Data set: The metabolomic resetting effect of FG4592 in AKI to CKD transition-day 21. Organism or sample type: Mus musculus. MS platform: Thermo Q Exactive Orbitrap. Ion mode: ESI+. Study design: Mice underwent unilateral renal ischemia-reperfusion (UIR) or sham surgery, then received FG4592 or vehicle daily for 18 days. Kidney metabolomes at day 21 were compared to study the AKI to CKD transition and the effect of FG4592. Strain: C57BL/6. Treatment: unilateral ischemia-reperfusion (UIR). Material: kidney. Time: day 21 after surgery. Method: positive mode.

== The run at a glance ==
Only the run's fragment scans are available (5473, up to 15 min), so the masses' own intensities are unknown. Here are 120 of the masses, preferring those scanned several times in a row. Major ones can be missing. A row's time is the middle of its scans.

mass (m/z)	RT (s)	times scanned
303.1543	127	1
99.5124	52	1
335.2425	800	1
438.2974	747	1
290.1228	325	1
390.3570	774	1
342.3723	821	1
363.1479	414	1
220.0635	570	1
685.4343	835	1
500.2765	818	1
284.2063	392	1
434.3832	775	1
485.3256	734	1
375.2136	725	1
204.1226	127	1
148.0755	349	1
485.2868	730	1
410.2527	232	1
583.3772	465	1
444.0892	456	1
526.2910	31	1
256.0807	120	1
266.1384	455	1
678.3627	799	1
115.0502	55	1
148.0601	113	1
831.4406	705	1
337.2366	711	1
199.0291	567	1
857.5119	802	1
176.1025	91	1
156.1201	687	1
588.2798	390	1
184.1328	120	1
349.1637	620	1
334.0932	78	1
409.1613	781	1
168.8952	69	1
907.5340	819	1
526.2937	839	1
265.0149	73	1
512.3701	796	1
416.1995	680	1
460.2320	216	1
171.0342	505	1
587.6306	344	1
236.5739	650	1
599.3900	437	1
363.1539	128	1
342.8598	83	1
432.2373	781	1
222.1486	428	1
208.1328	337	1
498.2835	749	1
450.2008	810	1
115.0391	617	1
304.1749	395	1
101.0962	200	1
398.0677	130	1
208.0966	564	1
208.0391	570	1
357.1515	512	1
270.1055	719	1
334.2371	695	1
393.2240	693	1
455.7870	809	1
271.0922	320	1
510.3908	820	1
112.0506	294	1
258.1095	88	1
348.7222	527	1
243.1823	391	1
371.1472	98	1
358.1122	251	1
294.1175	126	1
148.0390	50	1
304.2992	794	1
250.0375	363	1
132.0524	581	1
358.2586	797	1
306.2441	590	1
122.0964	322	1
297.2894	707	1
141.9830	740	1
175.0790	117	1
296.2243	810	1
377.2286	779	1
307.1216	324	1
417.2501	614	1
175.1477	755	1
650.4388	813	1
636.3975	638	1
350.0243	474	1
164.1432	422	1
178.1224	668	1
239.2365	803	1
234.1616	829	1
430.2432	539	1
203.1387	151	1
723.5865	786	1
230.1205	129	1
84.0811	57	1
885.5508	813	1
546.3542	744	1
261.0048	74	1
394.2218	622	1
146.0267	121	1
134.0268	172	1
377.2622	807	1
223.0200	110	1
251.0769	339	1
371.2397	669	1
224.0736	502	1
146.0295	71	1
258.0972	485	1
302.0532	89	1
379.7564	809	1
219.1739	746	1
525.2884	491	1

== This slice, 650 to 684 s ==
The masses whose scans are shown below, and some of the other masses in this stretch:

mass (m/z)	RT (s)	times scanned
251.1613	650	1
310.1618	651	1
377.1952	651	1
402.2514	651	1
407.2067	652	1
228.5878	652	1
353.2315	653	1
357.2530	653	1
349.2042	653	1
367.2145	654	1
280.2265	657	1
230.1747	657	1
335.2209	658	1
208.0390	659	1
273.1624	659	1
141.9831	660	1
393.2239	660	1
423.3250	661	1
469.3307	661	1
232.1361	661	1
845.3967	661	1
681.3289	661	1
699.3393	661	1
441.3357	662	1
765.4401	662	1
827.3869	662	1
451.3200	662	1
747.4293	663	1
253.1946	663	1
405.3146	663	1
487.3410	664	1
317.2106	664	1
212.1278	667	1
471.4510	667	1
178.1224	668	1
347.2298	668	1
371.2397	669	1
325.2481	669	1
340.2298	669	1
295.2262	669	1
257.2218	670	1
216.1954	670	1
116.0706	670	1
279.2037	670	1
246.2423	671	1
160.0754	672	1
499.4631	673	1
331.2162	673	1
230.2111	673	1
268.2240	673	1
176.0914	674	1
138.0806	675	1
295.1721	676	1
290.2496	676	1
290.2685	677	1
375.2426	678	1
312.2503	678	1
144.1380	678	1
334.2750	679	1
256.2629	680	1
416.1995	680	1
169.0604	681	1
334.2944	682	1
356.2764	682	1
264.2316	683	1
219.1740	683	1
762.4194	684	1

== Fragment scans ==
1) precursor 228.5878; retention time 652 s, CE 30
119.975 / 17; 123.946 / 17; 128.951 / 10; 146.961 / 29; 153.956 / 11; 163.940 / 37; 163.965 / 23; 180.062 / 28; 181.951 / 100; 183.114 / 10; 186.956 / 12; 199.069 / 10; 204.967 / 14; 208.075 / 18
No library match. No confident formula. The spectrum may be mixed.

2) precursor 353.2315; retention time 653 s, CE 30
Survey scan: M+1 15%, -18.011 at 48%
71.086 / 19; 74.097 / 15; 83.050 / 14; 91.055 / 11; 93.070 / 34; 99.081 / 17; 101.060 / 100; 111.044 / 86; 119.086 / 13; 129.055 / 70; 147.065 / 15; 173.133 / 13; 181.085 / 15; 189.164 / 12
The ion is C20H33O5+.
Peaks:
  71.086 C5H11+
  83.050 C5H7O+
  91.055 C7H7+
  93.070 C7H9+
  99.081 C6H11O+
  101.060 C5H9O2+
  111.044 C6H7O2+
  119.086 C9H11+
  129.055 C6H9O3+
  147.065 C6H11O4+
  173.133 C13H17+
  181.085 C10H13O3+
  189.164 C14H21+

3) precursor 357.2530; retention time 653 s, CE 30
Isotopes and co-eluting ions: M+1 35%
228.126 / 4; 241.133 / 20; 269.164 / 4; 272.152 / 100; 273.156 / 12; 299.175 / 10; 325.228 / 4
The ion is C22H33N2O2+.
Peaks:
  241.133 C15H17N2O+
  272.152 C16H20N2O2+•
  299.175 C18H23N2O2+
  325.228 C21H29N2O+

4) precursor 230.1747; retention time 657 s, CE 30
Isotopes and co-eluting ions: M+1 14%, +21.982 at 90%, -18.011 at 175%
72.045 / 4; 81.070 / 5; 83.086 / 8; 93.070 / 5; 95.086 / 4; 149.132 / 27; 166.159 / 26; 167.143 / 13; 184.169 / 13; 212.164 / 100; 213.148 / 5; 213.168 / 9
Likely formula C12H23NO3 ([M+H]+, ion C12H24NO3+). Likely class: Fatty Acyls.
Peaks:
  72.045 C3H6NO+
  81.070 C6H9+
  83.086 C6H11+
  93.070 C7H9+
  95.086 C7H11+
  149.132 C11H17+
  166.159 C11H20N+
  167.143 C11H19O+
  184.169 C11H22NO+
  212.164 C12H22NO2+
  213.148 C12H21O3+
Possible structures for C12H23NO3 [M+H]+ (probability):
  12-amino-12-oxododecanoic acid, NC(=O)CCCCCCCCCCC(=O)O (in silico) 0.21
  not listed 0.79

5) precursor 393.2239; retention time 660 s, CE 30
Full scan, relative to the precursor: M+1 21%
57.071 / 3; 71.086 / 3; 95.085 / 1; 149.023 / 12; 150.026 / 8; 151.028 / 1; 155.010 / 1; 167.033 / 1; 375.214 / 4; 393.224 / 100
Likely formula C20H34O6 ([M+Na]+, ion C20H34NaO6+).
Peaks:
  57.071 C4H9+
  71.086 C5H11+
  95.085 C7H11+
  149.023 C8H5O3+
  375.214 C20H32NaO5+
  393.224 precursor

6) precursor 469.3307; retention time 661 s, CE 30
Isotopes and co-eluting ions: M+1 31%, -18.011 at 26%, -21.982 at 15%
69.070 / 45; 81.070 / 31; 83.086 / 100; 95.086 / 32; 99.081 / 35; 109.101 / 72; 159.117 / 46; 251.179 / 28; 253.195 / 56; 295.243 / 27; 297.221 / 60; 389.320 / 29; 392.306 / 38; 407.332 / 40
The ion is C30H45O4+.
Peaks:
  69.070 C5H9+
  81.070 C6H9+
  83.086 C6H11+
  95.086 C7H11+
  99.081 C6H11O+
  109.101 C8H13+
  159.117 C12H15+
  251.179 C19H23+
  253.195 C19H25+
  295.243 C22H31+
  297.221 C21H29O+
  389.320 C29H41+
  407.332 C29H43O+

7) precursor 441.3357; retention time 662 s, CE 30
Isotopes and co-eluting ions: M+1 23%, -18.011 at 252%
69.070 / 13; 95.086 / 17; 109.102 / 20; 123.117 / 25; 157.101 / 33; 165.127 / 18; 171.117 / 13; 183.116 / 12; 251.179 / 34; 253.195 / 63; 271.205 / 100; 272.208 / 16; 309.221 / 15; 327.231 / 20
The ion is C29H45O3+. Likely class: Steroids and steroid derivatives.
Peaks:
  69.070 C5H9+
  95.086 C7H11+
  109.102 C8H13+
  123.117 C9H15+
  157.101 C12H13+
  165.127 C11H17O+
  171.117 C13H15+
  251.179 C19H23+
  253.195 C19H25+
  271.205 C19H27O+
  309.221 C22H29O+

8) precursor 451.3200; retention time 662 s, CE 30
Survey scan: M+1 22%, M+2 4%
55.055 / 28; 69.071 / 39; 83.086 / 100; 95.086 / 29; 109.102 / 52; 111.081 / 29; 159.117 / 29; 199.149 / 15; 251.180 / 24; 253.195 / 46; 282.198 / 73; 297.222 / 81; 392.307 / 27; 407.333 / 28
The ion is C30H43O3+.
Peaks:
  55.055 C4H7+
  69.071 C5H9+
  83.086 C6H11+
  95.086 C7H11+
  109.102 C8H13+
  111.081 C7H11O+
  159.117 C12H15+
  199.149 C15H19+
  251.180 C19H23+
  253.195 C19H25+
  282.198 C20H26O+•
  297.222 C21H29O+
  392.307 C28H40O+•
  407.333 C29H43O+

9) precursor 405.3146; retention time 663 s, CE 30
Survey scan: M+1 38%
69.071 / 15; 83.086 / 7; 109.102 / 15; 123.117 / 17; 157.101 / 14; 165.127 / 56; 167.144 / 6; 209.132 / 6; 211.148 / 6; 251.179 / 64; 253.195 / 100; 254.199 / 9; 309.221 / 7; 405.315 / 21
Ion formula probably C29H41O+.
Peaks:
  69.071 C5H9+
  83.086 C6H11+
  109.102 C8H13+
  123.117 C9H15+
  157.101 C12H13+
  165.127 C11H17O+
  167.144 C11H19O+
  209.132 C16H17+
  211.148 C16H19+
  251.179 C19H23+
  253.195 C19H25+
  309.221 C22H29O+
  405.315 precursor

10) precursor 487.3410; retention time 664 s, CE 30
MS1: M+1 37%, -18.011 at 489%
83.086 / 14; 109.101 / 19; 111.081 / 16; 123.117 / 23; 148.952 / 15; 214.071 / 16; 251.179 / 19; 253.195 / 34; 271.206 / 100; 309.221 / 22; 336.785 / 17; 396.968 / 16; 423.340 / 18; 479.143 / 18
Ion formula probably C30H47O5+.
Peaks:
  83.086 C6H11+
  109.101 C8H13+
  111.081 C7H11O+
  123.117 C9H15+
  251.179 C19H23+
  253.195 C19H25+
  271.206 C19H27O+
  309.221 C22H29O+

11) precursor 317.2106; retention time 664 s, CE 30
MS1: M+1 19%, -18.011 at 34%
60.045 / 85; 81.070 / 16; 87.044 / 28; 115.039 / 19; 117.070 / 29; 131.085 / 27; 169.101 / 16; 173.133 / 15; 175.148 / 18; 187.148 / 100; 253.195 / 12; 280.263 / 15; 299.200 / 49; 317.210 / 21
The ion is C20H29O3+.
Peaks:
  81.070 C6H9+
  87.044 C4H7O2+
  115.039 C5H7O3+
  117.070 C9H9+
  131.085 C10H11+
  169.101 C13H13+
  173.133 C13H17+
  175.148 C13H19+
  187.148 C14H19+
  253.195 C19H25+
  299.200 C20H27O2+
  317.210 precursor

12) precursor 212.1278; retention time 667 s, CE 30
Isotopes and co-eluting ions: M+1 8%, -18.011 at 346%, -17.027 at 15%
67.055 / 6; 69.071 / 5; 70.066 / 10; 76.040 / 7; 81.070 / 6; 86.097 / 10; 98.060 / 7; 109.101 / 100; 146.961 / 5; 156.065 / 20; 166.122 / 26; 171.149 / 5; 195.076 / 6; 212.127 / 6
Likely formula C11H17NO3 ([M+H]+, ion C11H18NO3+). Likely class: Carboxylic acids and derivatives.
Peaks:
  67.055 C5H7+
  69.071 C5H9+
  70.066 C4H8N+
  76.040 C2H6NO2+
  81.070 C6H9+
  86.097 C5H12N+
  98.060 C5H8NO+
  109.101 C8H13+
  156.065 C7H10NO3+
  166.122 C10H16NO+
  212.127 precursor

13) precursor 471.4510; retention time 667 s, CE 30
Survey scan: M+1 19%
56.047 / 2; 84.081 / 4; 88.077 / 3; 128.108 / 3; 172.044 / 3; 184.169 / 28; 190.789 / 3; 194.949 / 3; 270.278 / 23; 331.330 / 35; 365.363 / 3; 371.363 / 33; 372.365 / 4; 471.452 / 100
Likely formula C28H58N2O3 ([M+H]+, ion C28H59N2O3+).
Peaks:
  84.081 C5H10N+
  88.077 C4H10NO+
  128.108 C7H14NO+
  184.169 C11H22NO+
  371.363 C22H47N2O2+
  471.452 precursor

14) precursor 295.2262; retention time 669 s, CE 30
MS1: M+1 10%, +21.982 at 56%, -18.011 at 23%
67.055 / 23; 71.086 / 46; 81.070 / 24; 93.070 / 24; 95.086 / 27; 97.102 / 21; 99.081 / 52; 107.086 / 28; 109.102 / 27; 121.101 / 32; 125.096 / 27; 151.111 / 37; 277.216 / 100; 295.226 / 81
The ion is C18H31O3+. Likely class: Fatty Acyls.
Peaks:
  67.055 C5H7+
  71.086 C5H11+
  81.070 C6H9+
  93.070 C7H9+
  95.086 C7H11+
  97.102 C7H13+
  99.081 C6H11O+
  107.086 C8H11+
  109.102 C8H13+
  121.101 C9H13+
  125.096 C8H13O+
  151.111 C10H15O+
  277.216 C18H29O2+
  295.226 precursor

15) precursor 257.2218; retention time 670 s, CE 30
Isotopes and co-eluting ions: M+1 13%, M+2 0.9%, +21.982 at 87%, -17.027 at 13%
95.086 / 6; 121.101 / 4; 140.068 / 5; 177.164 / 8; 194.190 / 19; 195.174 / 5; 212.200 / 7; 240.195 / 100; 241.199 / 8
Likely formula C14H28N2O2 ([M+H]+, ion C14H29N2O2+). Likely class: Fatty Acyls.
Peaks:
  95.086 C7H11+
  121.101 C9H13+
  177.164 C13H21+
  194.190 C13H24N+
  195.174 C13H23O+
  212.200 C13H26NO+
  240.195 C14H26NO2+
Possible structures (probability):
  tetradecanediamide, NC(=O)CCCCCCCCCCCCC(N)=O as [M+H]+ 0.44
  13-cyanotridecanoic acid, N#CCCCCCCCCCCCCC(=O)O as [M+NH4]+ 0.07
  not listed 0.49

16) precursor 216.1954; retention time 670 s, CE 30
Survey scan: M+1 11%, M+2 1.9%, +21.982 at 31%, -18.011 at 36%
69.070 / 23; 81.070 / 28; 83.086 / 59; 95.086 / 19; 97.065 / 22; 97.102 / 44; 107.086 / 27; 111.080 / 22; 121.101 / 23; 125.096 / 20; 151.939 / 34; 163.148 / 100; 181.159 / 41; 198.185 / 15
The ion is C12H26NO2+.
Peaks:
  69.070 C5H9+
  81.070 C6H9+
  83.086 C6H11+
  95.086 C7H11+
  97.065 C6H9O+
  97.102 C7H13+
  107.086 C8H11+
  111.080 C7H11O+
  121.101 C9H13+
  163.148 C12H19+
  181.159 C12H21O+
  198.185 C12H24NO+

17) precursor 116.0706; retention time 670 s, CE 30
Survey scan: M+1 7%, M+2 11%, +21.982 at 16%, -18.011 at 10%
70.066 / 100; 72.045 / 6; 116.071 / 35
[M+H]+ of C5H9NO2, probably Proline, O=C(O)C1CCCN1. Likely class: Carboxylic acids and derivatives.
Peaks:
  70.066 C4H8N+ pyrrolinium (proline/pyrrolidine immonium)
  72.045 C3H6NO+
  116.071 precursor
Possible structures for C5H9NO2 [M+H]+ (probability):
  Proline, O=C(O)C1CCCN1 0.79
  not listed 0.21

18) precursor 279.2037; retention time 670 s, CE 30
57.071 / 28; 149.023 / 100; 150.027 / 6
Comes out with scan 15, and together they fit one molecule, C14H28N2O2, as [M+H]+ there and [M+Na]+ here. That would make the ion C14H28N2NaO2+.

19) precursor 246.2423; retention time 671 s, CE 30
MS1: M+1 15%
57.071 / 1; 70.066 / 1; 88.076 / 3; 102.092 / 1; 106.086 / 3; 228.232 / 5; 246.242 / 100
The ion is C14H32NO2+.
Peaks:
  57.071 C4H9+
  228.232 C14H30NO+
  246.242 precursor

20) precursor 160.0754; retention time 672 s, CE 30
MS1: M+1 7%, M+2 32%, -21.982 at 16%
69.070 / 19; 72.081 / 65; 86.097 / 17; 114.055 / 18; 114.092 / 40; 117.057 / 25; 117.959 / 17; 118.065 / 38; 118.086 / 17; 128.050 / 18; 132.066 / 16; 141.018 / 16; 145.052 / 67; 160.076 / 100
Ion formula probably C10H10NO+.

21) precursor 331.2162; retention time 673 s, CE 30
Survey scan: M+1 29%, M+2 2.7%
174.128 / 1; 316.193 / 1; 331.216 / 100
The ion is C23H27N2+.
Peaks:
  174.128 C12H16N+
  316.193 C22H24N2+•
  331.216 precursor
Possible structures for C23H26N2 [M+H]+ (probability):
  Leucomalachite green, CN(C)c1ccc(C(c2ccccc2)c2ccc(N(C)C)cc2)cc1 0.22
  not listed 0.78

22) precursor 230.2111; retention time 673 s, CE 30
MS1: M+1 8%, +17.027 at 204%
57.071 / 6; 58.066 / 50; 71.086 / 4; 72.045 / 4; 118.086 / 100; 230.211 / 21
The ion is C13H28NO2+.
Peaks:
  57.071 C4H9+
  58.066 C3H8N+
  71.086 C5H11+
  72.045 C3H6NO+
  118.086 C5H12NO2+
  230.211 precursor
Possible structures for C13H28NO2 [M]+ (probability):
  (2-methoxy-2-oxoethyl)-dimethyl-octylazanium, CCCCCCCC[N+](C)(C)CC(=O)OC 0.25
  not listed 0.75

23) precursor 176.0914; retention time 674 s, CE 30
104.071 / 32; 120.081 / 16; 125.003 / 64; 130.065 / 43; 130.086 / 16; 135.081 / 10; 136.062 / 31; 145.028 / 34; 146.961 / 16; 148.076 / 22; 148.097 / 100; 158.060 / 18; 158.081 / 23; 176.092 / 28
The ion is C7H14NO4+. The spectrum may be mixed.

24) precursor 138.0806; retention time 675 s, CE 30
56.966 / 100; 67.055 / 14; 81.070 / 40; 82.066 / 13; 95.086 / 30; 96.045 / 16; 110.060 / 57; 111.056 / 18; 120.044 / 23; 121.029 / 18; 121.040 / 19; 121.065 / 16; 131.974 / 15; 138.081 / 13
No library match. No confident formula. By mass alone: 111.056 C5H7N2O+, 110.060 C6H8NO+, 96.045 C5H6NO+, 82.066 C5H8N+, 81.070 C6H9+, 67.055 C5H7+. The spectrum may be mixed.

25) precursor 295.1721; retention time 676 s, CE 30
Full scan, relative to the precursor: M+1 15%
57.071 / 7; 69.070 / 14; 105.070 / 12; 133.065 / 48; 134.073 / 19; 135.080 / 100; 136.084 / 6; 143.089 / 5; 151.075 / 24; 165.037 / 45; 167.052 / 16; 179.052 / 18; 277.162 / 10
Ion formula probably C17H27O2S+.
Peaks:
  57.071 C4H9+
  69.070 C5H9+
  105.070 C8H9+
  133.065 C9H9O+
  134.073 C9H10O+•
  135.080 C9H11O+
  143.089 C8H15S+
  151.075 C9H11O2+
  165.037 C9H9OS+
  167.052 C9H11OS+
  179.052 C10H11OS+
  277.162 C17H25OS+

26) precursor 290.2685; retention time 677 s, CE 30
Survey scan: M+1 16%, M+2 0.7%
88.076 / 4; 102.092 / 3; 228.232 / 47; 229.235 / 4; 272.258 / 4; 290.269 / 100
Likely formula C16H35NO3 ([M+H]+, ion C16H36NO3+).
Peaks:
  88.076 C4H10NO+
  102.092 C5H12NO+
  228.232 C14H30NO+
  272.258 C16H34NO2+
  290.269 precursor
Possible structures for C16H35NO3 [M+H]+ (probability):
  N,N-bis(2-hydroxyethyl)dodecan-1-amine oxide, CCCCCCCCCCCC[N+]([O-])(CCO)CCO 0.23
  2-[decyl-[2-(2-hydroxyethoxy)ethyl]amino]ethanol, CCCCCCCCCCN(CCO)CCOCCO 0.21
  1-[bis(2-hydroxyethyl)amino]dodecan-2-ol, CCCCCCCCCCC(O)CN(CCO)CCO 0.05
  not listed 0.51

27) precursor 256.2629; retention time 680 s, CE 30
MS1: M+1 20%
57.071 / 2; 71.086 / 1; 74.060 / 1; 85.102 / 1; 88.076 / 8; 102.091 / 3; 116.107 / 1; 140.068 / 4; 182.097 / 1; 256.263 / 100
[M+H]+ of C16H33NO: Palmitamide, CCCCCCCCCCCCCCCC(N)=O, or an isomer much like it. Likely class: Fatty Acyls.
Peaks:
  57.071 C4H9+
  71.086 C5H11+
  74.060 C3H8NO+
  85.102 C6H13+
  88.076 C4H10NO+
  102.091 C5H12NO+
  116.107 C6H14NO+
  256.263 precursor

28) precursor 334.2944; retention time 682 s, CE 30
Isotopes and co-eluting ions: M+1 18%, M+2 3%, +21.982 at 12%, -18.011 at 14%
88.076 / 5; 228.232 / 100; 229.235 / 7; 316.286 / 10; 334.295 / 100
Likely formula C18H39NO4 ([M+H]+, ion C18H40NO4+). Likely class: Organonitrogen compounds.
Peaks:
  88.076 C4H10NO+
  228.232 C14H30NO+
  316.286 C18H38NO3+
  334.295 precursor
Possible structures for C18H39NO4 [M+H]+ (probability):
  CCCCCCCCCCN(CCO)CCOCCOCCO (in silico) 0.17
  not listed 0.83

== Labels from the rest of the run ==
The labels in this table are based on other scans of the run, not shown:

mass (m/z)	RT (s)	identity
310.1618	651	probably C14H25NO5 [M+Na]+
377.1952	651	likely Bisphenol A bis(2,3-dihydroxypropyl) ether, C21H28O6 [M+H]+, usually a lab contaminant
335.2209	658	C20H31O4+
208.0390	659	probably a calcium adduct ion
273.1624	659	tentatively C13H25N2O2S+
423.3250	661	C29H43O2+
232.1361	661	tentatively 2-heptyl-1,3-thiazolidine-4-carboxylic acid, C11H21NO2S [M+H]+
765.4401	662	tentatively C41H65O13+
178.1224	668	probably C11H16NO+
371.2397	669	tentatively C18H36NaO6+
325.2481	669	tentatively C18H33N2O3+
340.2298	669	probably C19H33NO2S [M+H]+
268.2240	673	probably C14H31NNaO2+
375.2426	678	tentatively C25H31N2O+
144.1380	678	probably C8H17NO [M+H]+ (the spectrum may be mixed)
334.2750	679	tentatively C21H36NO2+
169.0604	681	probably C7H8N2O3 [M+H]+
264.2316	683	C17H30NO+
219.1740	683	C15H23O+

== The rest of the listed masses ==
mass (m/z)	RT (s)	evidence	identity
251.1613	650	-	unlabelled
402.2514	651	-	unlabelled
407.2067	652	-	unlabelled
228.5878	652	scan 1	unlabelled
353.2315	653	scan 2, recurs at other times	C20H33O5+ (perhaps background, or a peak's tail)
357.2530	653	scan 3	C22H33N2O2+
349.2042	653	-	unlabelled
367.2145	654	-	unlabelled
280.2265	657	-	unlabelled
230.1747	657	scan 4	probably C12H23NO3 [M+H]+
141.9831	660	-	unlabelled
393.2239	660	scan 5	probably C20H34O6 [M+Na]+
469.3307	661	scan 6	C30H45O4+
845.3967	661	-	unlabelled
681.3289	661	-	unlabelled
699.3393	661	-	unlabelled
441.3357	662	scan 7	C29H45O3+
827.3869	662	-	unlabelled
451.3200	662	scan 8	C30H43O3+
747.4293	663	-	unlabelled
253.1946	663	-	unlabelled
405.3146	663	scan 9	tentatively C29H41O+
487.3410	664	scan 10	tentatively C30H47O5+
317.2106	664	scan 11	C20H29O3+
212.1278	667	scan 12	probably C11H17NO3 [M+H]+
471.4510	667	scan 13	probably C28H58N2O3 [M+H]+
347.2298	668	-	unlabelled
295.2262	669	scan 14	C18H31O3+
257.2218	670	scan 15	probably C14H28N2O2 [M+H]+
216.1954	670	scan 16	C12H26NO2+
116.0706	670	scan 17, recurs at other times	likely Proline, C5H9NO2 [M+H]+ (perhaps background, or a peak's tail)
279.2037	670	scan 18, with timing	probably [M+Na]+ of the molecule that gives 257.2218 (C14H28N2O2)
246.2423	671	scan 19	C14H32NO2+
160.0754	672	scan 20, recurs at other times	tentatively C10H10NO+ (perhaps background, or a peak's tail)
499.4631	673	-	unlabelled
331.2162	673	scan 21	C23H27N2+
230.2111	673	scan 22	C13H28NO2+
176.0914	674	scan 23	probably C7H14NO4+ (the spectrum may be mixed)
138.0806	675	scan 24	unlabelled
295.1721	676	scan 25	tentatively C17H27O2S+
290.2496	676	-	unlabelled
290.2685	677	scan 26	probably C16H35NO3 [M+H]+
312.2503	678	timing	probably [M+Na]+ of the molecule that gives 290.2685 (C16H35NO3)
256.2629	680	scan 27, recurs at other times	Palmitamide or an isomer, C16H33NO [M+H]+, usually a lab contaminant (perhaps background, or a peak's tail)
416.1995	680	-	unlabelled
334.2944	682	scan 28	probably C18H39NO4 [M+H]+
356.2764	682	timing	probably [M+Na]+ of the molecule that gives 334.2944 (C18H39NO4)
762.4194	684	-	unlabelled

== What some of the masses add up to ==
- At 670 s, 2 masses probably come from one molecule, C14H28N2O2: 257.2218 [M+H]+ and 279.2037 [M+Na]+.
- At 677 s, 2 masses probably come from one molecule, C16H35NO3: 290.2685 [M+H]+ and 312.2503 [M+Na]+.
- At 682 s, 2 masses probably come from one molecule, C18H39NO4: 334.2944 [M+H]+ and 356.2764 [M+Na]+.